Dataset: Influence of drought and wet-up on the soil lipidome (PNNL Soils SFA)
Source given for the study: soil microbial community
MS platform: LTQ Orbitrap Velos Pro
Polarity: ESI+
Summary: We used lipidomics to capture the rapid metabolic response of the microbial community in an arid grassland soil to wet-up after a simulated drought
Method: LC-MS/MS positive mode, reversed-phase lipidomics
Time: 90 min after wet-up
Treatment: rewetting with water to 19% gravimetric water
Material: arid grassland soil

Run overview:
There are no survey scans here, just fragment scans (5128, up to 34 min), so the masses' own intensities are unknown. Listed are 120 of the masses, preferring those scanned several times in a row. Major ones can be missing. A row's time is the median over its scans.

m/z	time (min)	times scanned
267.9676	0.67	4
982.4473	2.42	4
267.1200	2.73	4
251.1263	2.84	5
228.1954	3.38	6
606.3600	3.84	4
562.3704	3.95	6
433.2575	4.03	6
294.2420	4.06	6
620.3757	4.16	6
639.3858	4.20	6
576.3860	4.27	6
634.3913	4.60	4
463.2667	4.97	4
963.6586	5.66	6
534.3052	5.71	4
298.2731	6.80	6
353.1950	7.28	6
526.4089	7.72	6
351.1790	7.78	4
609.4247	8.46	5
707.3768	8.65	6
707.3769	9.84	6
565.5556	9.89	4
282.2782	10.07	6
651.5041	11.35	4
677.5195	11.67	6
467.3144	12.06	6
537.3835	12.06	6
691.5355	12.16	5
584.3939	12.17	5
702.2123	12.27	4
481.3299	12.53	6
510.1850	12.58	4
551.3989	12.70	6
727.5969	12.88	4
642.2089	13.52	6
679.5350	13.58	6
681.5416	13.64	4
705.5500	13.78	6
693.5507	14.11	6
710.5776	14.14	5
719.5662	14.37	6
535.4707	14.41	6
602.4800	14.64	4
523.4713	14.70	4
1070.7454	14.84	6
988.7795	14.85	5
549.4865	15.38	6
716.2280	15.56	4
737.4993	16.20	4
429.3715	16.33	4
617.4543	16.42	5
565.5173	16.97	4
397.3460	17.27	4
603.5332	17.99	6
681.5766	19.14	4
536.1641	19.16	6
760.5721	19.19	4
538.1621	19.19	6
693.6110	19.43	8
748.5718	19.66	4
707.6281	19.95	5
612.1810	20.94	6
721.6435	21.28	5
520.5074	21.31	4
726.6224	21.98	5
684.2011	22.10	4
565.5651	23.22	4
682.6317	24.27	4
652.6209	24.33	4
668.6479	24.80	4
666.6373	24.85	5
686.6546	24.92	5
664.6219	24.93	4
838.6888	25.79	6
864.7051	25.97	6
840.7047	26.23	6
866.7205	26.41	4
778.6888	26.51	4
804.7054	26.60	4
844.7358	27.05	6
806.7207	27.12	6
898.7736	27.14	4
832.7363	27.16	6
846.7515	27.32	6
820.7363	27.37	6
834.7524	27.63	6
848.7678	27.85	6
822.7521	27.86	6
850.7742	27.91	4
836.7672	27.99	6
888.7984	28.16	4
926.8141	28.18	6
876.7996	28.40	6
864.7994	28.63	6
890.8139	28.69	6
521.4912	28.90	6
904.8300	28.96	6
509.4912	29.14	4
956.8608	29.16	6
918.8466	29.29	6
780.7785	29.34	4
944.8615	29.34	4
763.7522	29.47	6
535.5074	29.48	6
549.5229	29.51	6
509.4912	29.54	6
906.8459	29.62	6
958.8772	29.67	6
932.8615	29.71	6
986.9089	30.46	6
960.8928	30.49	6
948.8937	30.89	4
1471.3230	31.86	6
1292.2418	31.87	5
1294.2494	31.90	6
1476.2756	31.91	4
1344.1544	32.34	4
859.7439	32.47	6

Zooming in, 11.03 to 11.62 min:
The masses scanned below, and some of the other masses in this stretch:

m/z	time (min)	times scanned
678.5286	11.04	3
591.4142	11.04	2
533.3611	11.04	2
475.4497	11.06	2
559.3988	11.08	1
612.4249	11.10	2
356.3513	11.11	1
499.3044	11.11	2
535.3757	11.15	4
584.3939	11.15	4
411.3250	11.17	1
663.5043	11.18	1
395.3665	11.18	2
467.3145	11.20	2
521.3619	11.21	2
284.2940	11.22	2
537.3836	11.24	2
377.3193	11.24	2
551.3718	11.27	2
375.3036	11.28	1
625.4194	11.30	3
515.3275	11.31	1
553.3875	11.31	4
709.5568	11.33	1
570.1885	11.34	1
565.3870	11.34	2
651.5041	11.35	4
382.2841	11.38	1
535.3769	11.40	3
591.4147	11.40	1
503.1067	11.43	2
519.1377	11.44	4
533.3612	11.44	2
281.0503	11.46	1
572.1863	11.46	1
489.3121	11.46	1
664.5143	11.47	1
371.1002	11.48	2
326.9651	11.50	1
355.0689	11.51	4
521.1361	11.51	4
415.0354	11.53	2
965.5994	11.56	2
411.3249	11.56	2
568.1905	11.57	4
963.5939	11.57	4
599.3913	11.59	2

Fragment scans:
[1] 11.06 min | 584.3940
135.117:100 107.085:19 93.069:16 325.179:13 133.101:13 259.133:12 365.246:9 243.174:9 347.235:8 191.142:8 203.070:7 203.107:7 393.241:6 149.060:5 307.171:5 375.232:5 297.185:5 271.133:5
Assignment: Best ion formula, uncertain: C35H54NO6+. This ion alone may not settle the call.
Assigned peaks: 393.241: C26H33O3+; 365.246: C25H33O2+; 347.235: C25H31O+; 325.179: C21H25O3+; 297.185: C20H25O2+; 271.133: C17H19O3+; 259.133: C16H19O3+; 243.174: C17H23O+; 203.107: C13H15O2+; 203.070: C12H11O3+; 191.142: C13H19O+; 149.060: C9H9O2+; 135.117: C10H15+; 133.101: C10H13+; 107.085: C8H11+; 93.069: C7H9+

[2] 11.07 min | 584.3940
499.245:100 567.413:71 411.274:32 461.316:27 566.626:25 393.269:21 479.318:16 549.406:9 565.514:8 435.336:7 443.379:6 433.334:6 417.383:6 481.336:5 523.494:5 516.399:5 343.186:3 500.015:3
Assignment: Best ion formula, uncertain: C35H54NO6+. This ion alone may not settle the call. Some main peaks are unassigned, so the spectrum may be mixed.

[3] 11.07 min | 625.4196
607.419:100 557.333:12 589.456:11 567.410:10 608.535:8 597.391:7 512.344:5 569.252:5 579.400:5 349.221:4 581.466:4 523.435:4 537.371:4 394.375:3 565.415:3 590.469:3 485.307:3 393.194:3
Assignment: Best ion formula, uncertain: C37H57N2O6+. A better scan would help confirm this. Some main peaks are unassigned, so the spectrum may be mixed.

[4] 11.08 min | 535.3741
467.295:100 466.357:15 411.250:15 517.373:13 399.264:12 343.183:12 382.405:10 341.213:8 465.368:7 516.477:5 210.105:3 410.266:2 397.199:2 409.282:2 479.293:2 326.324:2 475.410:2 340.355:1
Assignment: Best ion formula, uncertain: C35H51O4+. A better scan would help confirm this. Some main peaks are unassigned, so the spectrum may be mixed.

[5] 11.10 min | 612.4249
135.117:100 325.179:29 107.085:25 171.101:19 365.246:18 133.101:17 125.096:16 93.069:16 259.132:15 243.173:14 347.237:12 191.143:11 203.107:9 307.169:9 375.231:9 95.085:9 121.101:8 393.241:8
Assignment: Formula candidates: C37H58NO6+ 0.81. Assuming C37H58NO6+: fragment formulas: 393.241 C26H33O3+, 365.246 C25H33O2+, 347.237 C25H31O+, 325.179 C21H25O3+, 307.169 C21H23O2+, 259.132 C16H19O3+, 243.173 C17H23O+, 203.107 C13H15O2+, 191.143 C13H19O+, 171.101 C9H15O3+, 135.117 C10H15+, 133.101 C10H13+, 125.096 C8H13O+, 121.101 C9H13+, 107.085 C8H11+, 95.085 C7H11+, 93.069 C7H9+. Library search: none.

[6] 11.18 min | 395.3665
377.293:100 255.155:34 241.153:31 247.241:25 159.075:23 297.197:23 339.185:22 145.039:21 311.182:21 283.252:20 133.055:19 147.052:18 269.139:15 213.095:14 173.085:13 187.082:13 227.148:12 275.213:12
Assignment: Best ion formula, uncertain: C29H47+. A better scan would help confirm this. Some main peaks are unassigned, so the spectrum may be mixed.

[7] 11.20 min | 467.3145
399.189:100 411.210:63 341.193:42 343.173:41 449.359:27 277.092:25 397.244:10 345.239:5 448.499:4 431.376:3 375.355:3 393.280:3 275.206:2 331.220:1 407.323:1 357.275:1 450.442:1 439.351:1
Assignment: Best ion formula, uncertain: C30H43O4+. A better scan would help confirm this. Some main peaks are unassigned, so the spectrum may be mixed.

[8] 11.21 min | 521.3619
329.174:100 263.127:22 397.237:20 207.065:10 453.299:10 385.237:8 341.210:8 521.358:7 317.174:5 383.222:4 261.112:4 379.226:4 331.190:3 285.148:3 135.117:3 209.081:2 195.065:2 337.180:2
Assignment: Formula candidates: C34H49O4+ 0.90. Assuming C34H49O4+: fragments: 453.299 C29H41O4+, 397.237 C25H33O4+, 385.237 C24H33O4+, 383.222 C24H31O4+, 341.210 C22H29O3+, 329.174 C20H25O4+, 317.174 C19H25O4+, 263.127 C15H19O4+, 207.065 C11H11O4+. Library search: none.

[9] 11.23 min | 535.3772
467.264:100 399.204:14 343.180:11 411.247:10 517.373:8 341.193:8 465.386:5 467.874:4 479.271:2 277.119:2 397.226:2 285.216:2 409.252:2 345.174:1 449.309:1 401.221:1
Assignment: Best ion formula, uncertain: C35H51O4+. A better scan would help confirm this. Some main peaks are unassigned, so the spectrum may be mixed.

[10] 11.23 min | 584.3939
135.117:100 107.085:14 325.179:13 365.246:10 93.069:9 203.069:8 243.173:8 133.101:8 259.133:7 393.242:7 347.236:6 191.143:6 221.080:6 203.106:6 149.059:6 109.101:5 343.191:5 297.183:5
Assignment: Formula candidates: C35H54NO6+ 0.78. Assuming C35H54NO6+: assigned ions: 393.242 C26H33O3+, 365.246 C25H33O2+, 347.236 C25H31O+, 343.191 C21H27O4+, 325.179 C21H25O3+, 297.183 C20H25O2+, 259.133 C16H19O3+, 243.173 C17H23O+, 221.080 C12H13O4+, 203.106 C13H15O2+, 203.069 C12H11O3+, 191.143 C13H19O+, 149.059 C9H9O2+, 135.117 C10H15+, 133.101 C10H13+, 109.101 C8H13+, 107.085 C8H11+, 93.069 C7H9+. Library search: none.

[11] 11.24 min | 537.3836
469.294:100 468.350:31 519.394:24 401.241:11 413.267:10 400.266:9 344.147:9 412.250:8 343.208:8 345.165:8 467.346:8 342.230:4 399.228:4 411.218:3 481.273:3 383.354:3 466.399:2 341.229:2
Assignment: Best ion formula, uncertain: C35H51O4+. The selected precursor is its M+2 isotope peak.

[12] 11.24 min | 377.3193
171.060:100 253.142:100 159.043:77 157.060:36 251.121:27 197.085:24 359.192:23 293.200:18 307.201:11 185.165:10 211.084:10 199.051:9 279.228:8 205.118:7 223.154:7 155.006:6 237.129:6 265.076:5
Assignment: Ion formula C28H41+; adduct and structure open. A better scan would help confirm this. Some main peaks are unassigned, so the spectrum may be mixed.

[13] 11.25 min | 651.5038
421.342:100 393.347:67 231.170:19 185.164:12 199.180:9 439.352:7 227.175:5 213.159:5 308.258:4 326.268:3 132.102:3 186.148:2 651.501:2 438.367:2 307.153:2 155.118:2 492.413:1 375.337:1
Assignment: Best ion formula, uncertain: C36H67N4O6+.
Assigned peaks: 651.501: precursor; 439.352: C25H47N2O4+; 421.342: C25H45N2O3+; 393.347: C24H45N2O2+; 308.258: C19H34NO2+; 231.170: C11H23N2O3+; 227.175: C12H23N2O2+; 213.159: C11H21N2O2+; 199.180: C11H23N2O+; 185.164: C10H21N2O+

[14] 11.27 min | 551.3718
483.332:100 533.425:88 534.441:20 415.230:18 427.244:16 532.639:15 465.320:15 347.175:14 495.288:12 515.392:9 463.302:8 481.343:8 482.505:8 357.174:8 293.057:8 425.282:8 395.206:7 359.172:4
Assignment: Ion formula C35H51O5+; adduct and structure open. A better scan would help confirm this. Some main peaks are unassigned, so the spectrum may be mixed.

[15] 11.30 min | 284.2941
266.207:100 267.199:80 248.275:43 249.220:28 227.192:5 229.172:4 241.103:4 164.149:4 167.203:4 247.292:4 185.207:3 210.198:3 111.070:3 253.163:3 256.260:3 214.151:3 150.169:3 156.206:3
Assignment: Best ion formula, uncertain: C18H38NO+. Some main peaks are unassigned, so the spectrum may be mixed.

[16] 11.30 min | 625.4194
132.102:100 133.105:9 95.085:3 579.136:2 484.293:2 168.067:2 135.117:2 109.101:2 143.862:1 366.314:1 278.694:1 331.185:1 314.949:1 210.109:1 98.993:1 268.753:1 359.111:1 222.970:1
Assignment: Best ion formula, uncertain: C37H57N2O6+.
Assigned peaks: 132.102: C6H14NO2+

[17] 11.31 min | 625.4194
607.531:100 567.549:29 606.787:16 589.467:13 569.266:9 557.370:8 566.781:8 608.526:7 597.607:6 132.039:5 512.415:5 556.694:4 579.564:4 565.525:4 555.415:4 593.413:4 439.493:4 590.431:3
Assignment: Best ion formula, uncertain: C37H57N2O6+. A better scan would help confirm this. Some main peaks are unassigned, so the spectrum may be mixed.

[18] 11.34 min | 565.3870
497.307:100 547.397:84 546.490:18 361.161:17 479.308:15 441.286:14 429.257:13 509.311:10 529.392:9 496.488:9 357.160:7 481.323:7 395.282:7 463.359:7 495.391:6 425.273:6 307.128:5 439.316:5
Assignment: Best ion formula, uncertain: C36H53O5+. A better scan would help confirm this. Some main peaks are unassigned, so the spectrum may be mixed.

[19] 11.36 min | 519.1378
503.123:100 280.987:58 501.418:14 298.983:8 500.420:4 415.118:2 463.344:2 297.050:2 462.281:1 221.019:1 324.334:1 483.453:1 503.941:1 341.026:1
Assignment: Likely siloxane background ion. A better scan would help confirm this.

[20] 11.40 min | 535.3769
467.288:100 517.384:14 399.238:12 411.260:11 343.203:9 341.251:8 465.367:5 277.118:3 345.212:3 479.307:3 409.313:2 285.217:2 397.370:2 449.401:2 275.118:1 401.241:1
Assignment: Best ion formula, uncertain: C35H51O4+. A better scan would help confirm this. Some main peaks are unassigned, so the spectrum may be mixed.

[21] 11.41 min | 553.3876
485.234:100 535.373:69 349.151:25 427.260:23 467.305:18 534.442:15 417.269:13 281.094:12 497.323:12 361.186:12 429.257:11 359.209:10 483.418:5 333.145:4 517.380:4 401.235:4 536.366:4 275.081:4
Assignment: Ion formula C35H53O5+; adduct and structure open. A better scan would help confirm this. Some main peaks are unassigned, so the spectrum may be mixed.

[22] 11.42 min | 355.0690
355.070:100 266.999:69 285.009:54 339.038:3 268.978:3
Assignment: Likely siloxane background ion.

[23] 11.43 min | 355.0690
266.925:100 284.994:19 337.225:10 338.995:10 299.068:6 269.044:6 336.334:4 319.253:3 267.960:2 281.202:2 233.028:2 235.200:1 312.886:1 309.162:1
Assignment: Likely siloxane background ion. A better scan would help confirm this.

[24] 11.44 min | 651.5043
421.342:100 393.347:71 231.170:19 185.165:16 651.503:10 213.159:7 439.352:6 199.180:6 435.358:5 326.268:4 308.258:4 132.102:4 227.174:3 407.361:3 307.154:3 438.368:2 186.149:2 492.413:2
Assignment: Best ion formula, uncertain: C36H67N4O6+.
Assigned peaks: 651.503: precursor; 439.352: C25H47N2O4+; 435.358: C26H47N2O3+; 421.342: C25H45N2O3+; 393.347: C24H45N2O2+; 326.268: C19H36NO3+; 231.170: C11H23N2O3+; 213.159: C11H21N2O2+; 199.180: C11H23N2O+; 185.165: C10H21N2O+

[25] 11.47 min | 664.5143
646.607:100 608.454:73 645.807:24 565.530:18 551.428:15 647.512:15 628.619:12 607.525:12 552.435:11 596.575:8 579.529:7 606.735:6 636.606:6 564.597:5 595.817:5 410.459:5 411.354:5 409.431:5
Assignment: Likely inorganic or metal-containing ion.

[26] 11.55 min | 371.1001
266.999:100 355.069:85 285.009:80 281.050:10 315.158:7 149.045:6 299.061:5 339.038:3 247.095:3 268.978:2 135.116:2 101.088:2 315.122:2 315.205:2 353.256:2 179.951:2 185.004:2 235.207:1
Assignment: Likely siloxane background ion.

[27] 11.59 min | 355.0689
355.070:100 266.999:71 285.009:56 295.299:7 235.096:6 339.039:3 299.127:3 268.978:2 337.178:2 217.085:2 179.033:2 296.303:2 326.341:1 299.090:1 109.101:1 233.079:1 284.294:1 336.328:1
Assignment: Likely siloxane background ion.

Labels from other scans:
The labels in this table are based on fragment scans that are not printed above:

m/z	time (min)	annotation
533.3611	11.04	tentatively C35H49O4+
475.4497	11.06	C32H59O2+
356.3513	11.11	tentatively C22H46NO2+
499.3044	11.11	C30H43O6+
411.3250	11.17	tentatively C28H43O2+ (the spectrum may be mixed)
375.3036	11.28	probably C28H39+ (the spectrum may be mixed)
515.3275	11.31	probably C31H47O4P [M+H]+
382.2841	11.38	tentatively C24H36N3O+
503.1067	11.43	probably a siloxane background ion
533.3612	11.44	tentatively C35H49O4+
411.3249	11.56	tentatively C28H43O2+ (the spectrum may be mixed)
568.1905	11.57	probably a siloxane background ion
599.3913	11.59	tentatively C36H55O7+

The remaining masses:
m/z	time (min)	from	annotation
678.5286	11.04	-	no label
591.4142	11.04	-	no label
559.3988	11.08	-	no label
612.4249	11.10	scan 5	no label
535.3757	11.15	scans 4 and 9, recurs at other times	tentatively C35H51O4+ (the spectrum may be mixed) (perhaps background, or a peak's tail)
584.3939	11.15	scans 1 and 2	tentatively C35H54NO6+
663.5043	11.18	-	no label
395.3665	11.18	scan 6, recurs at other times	tentatively C29H47+ (the spectrum may be mixed) (perhaps background, or a peak's tail)
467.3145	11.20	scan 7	tentatively C30H43O4+ (the spectrum may be mixed)
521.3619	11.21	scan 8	no label
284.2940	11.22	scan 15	tentatively C18H38NO+ (the spectrum may be mixed)
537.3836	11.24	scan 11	perhaps an isotope peak of C35H51O4+
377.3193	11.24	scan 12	probably C28H41+ (the spectrum may be mixed)
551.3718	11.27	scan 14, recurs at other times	probably C35H51O5+ (the spectrum may be mixed) (perhaps background, or a peak's tail)
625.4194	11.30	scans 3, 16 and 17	tentatively C37H57N2O6+ (the spectrum may be mixed)
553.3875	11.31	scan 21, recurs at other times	probably C35H53O5+ (the spectrum may be mixed) (perhaps background, or a peak's tail)
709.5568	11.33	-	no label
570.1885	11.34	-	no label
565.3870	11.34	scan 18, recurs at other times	tentatively C36H53O5+ (the spectrum may be mixed) (perhaps background, or a peak's tail)
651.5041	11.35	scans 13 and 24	tentatively C36H67N4O6+
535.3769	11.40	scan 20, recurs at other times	tentatively C35H51O4+ (the spectrum may be mixed) (perhaps background, or a peak's tail)
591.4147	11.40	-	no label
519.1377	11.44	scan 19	probably a siloxane background ion
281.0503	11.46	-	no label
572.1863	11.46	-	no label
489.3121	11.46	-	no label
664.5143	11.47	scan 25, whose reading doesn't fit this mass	no label
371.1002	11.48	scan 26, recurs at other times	probably a siloxane background ion (perhaps background, or a peak's tail)
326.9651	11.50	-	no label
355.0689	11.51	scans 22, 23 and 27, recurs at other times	probably a siloxane background ion (perhaps background, or a peak's tail)
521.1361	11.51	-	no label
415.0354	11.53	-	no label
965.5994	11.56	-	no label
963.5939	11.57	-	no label